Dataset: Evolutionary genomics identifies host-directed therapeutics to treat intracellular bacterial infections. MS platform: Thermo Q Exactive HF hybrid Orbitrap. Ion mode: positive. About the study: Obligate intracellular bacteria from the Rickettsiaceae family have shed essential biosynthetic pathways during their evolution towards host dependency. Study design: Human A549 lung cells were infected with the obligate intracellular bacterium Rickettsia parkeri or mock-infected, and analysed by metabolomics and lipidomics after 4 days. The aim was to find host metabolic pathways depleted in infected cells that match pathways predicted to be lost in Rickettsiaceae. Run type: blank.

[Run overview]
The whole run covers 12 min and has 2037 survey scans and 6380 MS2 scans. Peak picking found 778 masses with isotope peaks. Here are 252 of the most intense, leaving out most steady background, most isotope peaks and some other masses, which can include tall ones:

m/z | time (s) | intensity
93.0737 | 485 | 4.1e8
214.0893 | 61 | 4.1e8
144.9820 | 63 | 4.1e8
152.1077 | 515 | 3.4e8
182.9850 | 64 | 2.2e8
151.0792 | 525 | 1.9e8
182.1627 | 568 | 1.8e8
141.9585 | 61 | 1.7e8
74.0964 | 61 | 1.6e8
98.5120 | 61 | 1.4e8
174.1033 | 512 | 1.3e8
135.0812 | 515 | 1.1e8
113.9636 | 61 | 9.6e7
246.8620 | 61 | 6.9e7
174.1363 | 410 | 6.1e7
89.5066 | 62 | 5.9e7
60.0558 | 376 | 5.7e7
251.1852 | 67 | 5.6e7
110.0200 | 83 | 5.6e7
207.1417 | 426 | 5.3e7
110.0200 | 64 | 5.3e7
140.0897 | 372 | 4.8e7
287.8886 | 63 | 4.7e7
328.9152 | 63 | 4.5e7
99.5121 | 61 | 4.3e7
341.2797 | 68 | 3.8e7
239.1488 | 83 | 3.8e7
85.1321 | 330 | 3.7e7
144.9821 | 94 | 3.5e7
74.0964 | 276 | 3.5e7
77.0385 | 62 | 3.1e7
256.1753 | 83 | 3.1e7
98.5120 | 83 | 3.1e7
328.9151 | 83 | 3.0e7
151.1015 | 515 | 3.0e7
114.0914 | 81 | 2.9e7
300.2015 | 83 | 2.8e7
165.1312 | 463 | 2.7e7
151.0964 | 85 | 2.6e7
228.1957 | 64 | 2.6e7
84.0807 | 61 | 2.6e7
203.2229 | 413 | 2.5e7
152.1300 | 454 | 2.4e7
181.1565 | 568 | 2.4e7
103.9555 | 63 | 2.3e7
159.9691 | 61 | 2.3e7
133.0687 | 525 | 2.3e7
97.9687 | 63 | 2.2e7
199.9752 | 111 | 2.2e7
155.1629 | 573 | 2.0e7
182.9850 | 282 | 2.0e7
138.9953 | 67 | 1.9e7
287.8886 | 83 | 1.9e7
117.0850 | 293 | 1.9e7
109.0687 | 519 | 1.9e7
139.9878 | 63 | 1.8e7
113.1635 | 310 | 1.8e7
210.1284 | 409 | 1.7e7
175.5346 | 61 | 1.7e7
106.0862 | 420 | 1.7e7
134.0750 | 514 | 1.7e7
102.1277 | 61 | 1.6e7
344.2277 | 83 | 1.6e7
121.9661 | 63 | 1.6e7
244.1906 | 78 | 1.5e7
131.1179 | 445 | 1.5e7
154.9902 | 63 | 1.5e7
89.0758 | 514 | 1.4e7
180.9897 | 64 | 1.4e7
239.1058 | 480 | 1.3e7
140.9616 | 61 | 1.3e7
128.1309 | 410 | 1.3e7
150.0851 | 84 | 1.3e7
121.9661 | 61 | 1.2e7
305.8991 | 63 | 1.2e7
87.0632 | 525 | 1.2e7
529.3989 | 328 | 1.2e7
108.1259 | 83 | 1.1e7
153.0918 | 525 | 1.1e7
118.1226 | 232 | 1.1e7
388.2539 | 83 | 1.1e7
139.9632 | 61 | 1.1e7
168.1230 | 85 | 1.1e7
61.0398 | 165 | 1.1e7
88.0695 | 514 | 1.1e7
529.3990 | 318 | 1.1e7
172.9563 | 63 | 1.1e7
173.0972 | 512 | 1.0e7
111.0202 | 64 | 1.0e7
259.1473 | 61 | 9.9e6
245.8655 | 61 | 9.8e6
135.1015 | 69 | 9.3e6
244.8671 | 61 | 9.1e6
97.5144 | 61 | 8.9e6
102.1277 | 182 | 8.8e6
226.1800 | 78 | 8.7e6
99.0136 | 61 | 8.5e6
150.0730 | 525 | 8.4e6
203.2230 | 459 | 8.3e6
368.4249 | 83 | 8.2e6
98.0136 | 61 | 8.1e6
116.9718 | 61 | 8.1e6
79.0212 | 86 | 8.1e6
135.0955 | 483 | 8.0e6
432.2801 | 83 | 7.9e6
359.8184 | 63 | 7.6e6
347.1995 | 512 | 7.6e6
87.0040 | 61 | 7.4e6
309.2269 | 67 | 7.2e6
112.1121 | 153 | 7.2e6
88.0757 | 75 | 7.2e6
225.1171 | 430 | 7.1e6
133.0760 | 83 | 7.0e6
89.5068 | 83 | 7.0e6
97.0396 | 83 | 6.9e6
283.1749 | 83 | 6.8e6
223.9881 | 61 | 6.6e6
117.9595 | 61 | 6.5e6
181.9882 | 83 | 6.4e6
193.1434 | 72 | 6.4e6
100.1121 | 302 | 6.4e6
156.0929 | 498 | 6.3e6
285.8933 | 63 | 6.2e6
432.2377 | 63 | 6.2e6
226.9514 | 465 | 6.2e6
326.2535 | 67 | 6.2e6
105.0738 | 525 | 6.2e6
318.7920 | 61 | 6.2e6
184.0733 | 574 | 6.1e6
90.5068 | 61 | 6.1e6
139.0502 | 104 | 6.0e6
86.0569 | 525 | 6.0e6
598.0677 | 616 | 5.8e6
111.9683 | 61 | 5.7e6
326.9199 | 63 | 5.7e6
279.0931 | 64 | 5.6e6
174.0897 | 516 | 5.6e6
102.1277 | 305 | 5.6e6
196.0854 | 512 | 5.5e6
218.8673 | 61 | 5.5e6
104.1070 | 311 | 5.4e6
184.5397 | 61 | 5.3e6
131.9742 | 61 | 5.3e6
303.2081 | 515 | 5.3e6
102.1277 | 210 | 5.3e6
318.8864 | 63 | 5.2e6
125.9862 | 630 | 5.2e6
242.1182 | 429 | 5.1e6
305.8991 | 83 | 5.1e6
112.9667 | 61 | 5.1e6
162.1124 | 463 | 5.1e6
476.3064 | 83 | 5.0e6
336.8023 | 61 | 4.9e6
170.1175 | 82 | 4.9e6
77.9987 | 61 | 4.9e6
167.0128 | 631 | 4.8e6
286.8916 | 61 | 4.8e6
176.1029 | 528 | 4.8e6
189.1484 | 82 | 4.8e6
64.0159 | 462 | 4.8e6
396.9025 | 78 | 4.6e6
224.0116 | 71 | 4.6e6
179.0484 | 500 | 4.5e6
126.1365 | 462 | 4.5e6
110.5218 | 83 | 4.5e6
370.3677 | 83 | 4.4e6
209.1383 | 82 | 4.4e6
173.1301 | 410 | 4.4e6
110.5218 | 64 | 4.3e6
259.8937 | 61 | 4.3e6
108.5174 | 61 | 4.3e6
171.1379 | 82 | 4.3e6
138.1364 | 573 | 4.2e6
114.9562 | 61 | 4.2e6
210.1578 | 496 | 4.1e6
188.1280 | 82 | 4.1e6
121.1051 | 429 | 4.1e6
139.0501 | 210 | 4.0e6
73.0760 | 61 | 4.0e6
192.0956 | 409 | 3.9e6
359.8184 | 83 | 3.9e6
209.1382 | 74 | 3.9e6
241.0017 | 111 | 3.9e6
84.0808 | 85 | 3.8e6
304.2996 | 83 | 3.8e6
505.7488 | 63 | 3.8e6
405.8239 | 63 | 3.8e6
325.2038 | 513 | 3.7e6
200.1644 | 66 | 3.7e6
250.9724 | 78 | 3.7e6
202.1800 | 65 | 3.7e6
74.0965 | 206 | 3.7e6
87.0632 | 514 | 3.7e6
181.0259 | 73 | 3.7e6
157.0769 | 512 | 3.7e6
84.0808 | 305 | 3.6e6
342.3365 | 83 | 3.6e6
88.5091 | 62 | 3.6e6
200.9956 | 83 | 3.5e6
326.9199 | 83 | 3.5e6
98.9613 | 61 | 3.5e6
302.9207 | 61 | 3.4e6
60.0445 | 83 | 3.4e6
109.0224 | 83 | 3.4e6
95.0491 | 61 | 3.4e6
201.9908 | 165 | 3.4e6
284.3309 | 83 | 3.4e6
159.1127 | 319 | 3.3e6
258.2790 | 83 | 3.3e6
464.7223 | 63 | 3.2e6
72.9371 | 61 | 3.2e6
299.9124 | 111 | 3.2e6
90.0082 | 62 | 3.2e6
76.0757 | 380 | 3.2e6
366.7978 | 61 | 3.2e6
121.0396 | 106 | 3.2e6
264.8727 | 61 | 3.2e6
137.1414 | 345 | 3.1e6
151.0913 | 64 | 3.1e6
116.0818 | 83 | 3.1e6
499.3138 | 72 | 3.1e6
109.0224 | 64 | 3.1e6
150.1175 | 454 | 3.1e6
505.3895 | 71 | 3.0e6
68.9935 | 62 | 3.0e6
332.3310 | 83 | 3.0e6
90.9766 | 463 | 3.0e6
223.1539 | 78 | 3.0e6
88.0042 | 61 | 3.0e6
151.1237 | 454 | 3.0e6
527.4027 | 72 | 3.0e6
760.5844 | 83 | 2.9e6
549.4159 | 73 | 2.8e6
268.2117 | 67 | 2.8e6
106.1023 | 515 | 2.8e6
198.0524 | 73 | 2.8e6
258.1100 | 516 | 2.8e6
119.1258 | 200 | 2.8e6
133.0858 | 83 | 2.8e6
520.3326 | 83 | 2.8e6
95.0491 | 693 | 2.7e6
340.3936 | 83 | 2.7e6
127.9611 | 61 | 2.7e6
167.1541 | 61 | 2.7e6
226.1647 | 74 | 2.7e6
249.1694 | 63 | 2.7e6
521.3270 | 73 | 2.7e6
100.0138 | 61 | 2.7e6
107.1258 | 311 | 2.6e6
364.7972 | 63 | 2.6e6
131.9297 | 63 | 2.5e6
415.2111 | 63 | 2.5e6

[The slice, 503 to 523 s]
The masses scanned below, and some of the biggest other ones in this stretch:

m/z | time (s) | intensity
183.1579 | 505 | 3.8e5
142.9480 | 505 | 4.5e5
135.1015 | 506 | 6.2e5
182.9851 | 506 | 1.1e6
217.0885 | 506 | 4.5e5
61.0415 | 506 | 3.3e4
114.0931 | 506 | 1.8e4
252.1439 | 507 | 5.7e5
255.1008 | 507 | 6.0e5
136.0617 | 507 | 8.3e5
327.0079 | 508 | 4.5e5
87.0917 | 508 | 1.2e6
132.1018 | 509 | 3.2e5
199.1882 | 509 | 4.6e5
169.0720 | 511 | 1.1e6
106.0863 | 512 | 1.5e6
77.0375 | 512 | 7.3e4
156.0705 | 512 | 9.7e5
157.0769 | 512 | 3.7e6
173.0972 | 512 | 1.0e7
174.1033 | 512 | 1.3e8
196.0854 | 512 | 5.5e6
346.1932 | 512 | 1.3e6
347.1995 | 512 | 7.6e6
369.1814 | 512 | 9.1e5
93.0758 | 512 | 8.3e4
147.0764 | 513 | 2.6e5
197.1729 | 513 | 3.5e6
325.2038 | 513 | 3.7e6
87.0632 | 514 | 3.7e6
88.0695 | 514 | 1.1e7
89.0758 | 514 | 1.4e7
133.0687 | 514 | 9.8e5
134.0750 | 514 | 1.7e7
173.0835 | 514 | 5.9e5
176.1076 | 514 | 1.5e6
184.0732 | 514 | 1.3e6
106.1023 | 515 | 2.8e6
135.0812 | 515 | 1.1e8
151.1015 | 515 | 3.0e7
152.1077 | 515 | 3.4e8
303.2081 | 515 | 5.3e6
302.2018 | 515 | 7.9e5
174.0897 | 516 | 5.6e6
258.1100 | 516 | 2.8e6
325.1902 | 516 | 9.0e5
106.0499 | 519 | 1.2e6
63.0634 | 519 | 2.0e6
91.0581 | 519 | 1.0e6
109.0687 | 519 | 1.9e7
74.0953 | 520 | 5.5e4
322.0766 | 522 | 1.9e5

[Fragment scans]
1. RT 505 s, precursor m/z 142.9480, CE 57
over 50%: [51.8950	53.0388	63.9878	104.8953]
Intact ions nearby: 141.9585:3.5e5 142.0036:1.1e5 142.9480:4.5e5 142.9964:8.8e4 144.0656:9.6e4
Reads as inorganic or metal-containing ion.

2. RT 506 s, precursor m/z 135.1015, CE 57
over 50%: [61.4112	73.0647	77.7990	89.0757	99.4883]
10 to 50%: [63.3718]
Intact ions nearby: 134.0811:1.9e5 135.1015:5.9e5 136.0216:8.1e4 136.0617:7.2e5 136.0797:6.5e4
Composition C6H15O3+; not identified further. This scan alone may not settle the call. Much of the strong signal is not assigned to this ion.

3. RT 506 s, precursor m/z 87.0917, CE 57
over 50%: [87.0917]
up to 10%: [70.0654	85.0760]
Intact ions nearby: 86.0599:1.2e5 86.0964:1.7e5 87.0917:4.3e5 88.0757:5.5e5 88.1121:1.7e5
Likely formula C4H10N2 ([M+H]+, ion C4H11N2+). This scan alone may not settle the call.
Peaks:
- 87.0917: C4H11N2+ (precursor)
- 70.0654: C4H8N+
Chance of each structure for C4H10N2 [M+H]+:
- 12% 3-iminobutan-2-amine, CC(=N)C(C)N
- 3% 2-methylcyclopropane-1,1-diamine, CC1CC1(N)N
- 3% 1-N',1-N'-dimethylethene-1,1-diamine, C=C(N)N(C)C
- 82% other

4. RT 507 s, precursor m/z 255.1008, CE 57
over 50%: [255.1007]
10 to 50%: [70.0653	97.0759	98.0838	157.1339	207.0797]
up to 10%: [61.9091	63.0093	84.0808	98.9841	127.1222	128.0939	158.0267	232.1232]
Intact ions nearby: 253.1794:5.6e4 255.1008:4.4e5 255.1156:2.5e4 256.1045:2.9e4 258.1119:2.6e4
Formula candidates: C8H19N2O5S+ 0.77. Top candidate: [M+H]+ of C8H18N2O5S. Under C8H19N2O5S+: fragments: 207.0797 C7H15N2O3S+, 158.0267 C6H8NO2S+, 157.1339 C8H17N2O+, 127.1222 C7H15N2+, 97.0759 C5H9N2+, 84.0808 C5H10N+, 70.0653 C4H8N+. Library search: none.

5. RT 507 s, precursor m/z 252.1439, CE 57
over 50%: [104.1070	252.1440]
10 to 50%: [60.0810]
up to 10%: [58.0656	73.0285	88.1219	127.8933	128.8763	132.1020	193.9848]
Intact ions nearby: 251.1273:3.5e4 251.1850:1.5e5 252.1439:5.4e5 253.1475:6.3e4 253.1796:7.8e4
Tentative composition C10H22NO6+.
Peaks:
- 252.1440: C10H22NO6+ (precursor)
- 132.1020: C6H14NO2+
- 104.1070: C5H14NO+
- 73.0285: C3H5O2+
- 60.0810: C3H10N+
- 58.0656: C3H8N+

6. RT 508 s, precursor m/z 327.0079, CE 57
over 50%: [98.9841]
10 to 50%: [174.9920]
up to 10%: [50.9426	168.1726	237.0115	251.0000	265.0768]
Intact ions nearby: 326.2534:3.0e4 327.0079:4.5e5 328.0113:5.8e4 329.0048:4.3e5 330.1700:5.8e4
Tentative composition C9H19Cl3O4P+.

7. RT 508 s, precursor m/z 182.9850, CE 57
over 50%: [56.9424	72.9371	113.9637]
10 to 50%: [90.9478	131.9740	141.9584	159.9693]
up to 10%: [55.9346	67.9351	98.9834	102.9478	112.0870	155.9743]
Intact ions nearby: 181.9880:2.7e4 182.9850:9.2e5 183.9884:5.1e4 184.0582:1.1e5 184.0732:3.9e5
Reads as inorganic or metal-containing ion.

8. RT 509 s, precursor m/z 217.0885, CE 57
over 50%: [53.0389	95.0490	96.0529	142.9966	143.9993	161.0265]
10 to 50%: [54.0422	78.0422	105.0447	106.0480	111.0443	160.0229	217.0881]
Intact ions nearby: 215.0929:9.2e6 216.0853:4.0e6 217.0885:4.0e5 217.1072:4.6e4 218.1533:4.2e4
Reads as magnesium adduct ion (MgC4H16N3O4Na+).

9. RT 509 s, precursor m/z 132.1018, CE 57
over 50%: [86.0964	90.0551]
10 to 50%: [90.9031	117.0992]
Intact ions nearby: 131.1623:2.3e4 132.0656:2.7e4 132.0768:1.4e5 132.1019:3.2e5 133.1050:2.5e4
Likely formula C6H13NO2 ([M+H]+, ion C6H14NO2+).
Peaks:
- 90.0551: C3H8NO2+
- 86.0964: C5H12N+
Chance of each structure for C6H13NO2 [M+H]+:
- 7% 2-(propan-2-ylamino)propanoic acid, CC(C)NC(C)C(=O)O
- 3% 2-[methyl(propan-2-yl)amino]acetic acid, CC(C)N(C)CC(=O)O
- 3% Isoleucine, CCC(C)C(N)C(=O)O
- 87% other

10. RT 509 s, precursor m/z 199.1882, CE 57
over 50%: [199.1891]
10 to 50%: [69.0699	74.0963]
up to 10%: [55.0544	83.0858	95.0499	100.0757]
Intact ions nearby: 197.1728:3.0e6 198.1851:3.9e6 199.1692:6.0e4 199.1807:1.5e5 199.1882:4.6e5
Small ions: 74.0963 C4H12N+. No confident formula. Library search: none.

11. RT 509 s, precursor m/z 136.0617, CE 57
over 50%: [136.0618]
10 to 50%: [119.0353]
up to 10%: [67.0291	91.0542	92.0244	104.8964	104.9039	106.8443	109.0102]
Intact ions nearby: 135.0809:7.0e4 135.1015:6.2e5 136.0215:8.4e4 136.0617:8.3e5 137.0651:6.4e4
Composition C5H6N5+; not identified further. This scan alone may not settle the call.
Peaks:
- 136.0618: C5H6N5+ (precursor)
- 119.0353: C5H3N4+
- 92.0244: C4H2N3+
- 67.0291: C3H3N2+

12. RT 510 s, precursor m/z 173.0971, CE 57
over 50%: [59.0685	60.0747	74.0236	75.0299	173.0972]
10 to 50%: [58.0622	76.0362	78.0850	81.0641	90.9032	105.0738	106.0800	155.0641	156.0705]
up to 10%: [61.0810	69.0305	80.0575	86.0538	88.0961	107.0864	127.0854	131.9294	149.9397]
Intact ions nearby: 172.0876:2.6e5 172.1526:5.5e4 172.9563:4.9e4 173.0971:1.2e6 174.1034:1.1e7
Losses from the precursor: NH3 to 156.0705. No confident formula. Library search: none.

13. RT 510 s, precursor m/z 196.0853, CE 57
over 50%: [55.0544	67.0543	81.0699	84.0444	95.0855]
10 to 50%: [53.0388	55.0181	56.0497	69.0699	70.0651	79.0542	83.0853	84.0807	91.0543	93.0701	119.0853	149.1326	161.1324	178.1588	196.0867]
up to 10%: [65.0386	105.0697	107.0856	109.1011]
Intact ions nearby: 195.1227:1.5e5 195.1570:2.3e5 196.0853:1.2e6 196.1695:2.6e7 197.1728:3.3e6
Small ions: 119.0853 C9H11+, 105.0697 C8H9+, 93.0701 C7H9+, 91.0543 C7H7+, 84.0807 C5H10N+, 79.0542 C6H7+, 70.0651 C4H8N+, 67.0543 C5H7+, 65.0386 C5H5+, 56.0497 C3H6N+, 55.0544 C4H7+, 53.0388 C4H5+. No confident formula. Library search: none. The spectrum may be mixed.

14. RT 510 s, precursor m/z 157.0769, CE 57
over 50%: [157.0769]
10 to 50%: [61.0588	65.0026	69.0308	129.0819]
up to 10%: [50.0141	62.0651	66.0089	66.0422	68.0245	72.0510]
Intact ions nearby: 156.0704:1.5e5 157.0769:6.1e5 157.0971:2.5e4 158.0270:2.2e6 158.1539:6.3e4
Losses from the precursor: CO to 129.0819. No confident formula. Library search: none.

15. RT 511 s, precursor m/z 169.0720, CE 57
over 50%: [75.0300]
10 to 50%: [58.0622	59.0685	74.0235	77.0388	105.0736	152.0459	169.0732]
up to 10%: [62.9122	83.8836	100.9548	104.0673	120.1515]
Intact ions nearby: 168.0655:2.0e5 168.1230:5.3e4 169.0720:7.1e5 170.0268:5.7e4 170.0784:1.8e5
Tentative composition C6H9N4O2+.
Peaks:
- 169.0732: C6H9N4O2+ (precursor)
- 152.0459: C6H6N3O2+
- 74.0235: C2H4NO2+

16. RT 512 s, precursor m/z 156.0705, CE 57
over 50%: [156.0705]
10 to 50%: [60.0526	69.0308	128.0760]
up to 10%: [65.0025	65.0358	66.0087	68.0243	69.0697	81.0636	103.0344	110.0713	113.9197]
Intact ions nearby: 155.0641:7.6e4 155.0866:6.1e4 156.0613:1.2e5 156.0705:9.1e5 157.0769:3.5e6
Losses from the precursor: CO to 128.0760. No confident formula. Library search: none.

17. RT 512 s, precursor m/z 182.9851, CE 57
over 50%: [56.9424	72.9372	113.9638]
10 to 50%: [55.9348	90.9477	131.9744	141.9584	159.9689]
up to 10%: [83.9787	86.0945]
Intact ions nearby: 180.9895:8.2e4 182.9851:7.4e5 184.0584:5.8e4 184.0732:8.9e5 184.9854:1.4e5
Reads as inorganic or metal-containing ion.

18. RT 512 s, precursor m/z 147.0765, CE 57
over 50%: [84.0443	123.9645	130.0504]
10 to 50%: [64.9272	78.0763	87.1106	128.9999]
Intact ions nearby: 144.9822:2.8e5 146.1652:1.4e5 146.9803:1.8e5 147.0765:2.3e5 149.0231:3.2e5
Likely Glutamine, NC(=O)CCC(N)C(=O)O (C5H10N2O3, [M+H]+). Much of the strong signal is not assigned to this ion.

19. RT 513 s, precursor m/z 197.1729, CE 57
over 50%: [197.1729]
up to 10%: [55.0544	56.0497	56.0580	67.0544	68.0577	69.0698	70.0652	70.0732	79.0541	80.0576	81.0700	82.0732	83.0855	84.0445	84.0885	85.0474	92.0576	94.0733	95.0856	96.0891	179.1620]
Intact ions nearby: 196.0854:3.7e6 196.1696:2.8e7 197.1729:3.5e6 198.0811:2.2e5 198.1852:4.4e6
Likely formula C12H21NO ([M+H]+, ion C12H22NO+). What was isolated is the M+1 isotope of that ion.

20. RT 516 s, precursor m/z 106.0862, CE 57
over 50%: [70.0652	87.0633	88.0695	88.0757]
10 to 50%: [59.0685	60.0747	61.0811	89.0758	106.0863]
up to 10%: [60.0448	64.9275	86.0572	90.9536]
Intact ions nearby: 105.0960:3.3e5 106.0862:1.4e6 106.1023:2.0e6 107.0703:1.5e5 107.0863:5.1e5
Composition C4H12NO2+; not identified further. Much of the strong signal is not assigned to this ion. The spectrum may be mixed.

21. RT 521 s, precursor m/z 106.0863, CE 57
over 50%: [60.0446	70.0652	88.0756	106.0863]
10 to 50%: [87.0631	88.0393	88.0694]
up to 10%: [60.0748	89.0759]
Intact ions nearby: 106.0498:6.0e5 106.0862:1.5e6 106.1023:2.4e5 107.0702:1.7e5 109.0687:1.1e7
[M+H]+ of C4H11NO2; best candidate, uncertain: Diethanolamine, OCCNCCO. Likely class: Organonitrogen compounds.
Peaks:
- 106.0863: C4H12NO2+ (precursor)
- 88.0756: C4H10NO+
- 70.0652: C4H8N+
- 60.0446: C2H6NO+
Chance of each structure for C4H11NO2 [M+H]+:
- 58% Diethanolamine, OCCNCCO
- 42% other

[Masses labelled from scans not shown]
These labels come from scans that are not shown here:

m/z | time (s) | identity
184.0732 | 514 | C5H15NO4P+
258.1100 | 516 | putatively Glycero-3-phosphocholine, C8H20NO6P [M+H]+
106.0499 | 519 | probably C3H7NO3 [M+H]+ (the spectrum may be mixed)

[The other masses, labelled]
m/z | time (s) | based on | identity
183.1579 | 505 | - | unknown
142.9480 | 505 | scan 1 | probably an inorganic or metal-containing ion
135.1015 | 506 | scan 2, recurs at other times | probably C6H15O3+ (the spectrum may be mixed) (perhaps background, or a peak's tail)
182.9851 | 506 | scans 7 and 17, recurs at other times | probably an inorganic or metal-containing ion (perhaps background, or a peak's tail)
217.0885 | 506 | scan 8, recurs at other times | probably a magnesium adduct ion (perhaps background, or a peak's tail)
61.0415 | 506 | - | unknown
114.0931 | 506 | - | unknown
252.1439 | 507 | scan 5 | tentatively C10H22NO6+
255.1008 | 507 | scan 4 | unknown
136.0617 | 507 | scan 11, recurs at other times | probably C5H6N5+ (perhaps background, or a peak's tail)
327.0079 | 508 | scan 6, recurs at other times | tentatively C9H19Cl3O4P+ (perhaps background, or a peak's tail)
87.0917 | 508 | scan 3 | probably C4H10N2 [M+H]+
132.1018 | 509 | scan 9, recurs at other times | probably C6H13NO2 [M+H]+ (perhaps background, or a peak's tail)
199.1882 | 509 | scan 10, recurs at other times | unknown (perhaps background, or a peak's tail)
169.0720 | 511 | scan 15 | tentatively C6H9N4O2+
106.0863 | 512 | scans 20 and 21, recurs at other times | tentatively Diethanolamine, C4H11NO2 [M+H]+, usually a lab contaminant (perhaps background, or a peak's tail)
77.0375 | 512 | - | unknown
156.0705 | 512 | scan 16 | unknown
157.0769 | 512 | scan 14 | unknown
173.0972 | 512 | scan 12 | unknown
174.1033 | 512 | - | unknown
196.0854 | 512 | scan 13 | unknown
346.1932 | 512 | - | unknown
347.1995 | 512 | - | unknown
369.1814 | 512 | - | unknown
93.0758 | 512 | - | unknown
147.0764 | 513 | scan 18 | likely Glutamine, C5H10N2O3 [M+H]+ (the spectrum may be mixed)
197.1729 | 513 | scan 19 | perhaps an isotope peak of C12H22NO+
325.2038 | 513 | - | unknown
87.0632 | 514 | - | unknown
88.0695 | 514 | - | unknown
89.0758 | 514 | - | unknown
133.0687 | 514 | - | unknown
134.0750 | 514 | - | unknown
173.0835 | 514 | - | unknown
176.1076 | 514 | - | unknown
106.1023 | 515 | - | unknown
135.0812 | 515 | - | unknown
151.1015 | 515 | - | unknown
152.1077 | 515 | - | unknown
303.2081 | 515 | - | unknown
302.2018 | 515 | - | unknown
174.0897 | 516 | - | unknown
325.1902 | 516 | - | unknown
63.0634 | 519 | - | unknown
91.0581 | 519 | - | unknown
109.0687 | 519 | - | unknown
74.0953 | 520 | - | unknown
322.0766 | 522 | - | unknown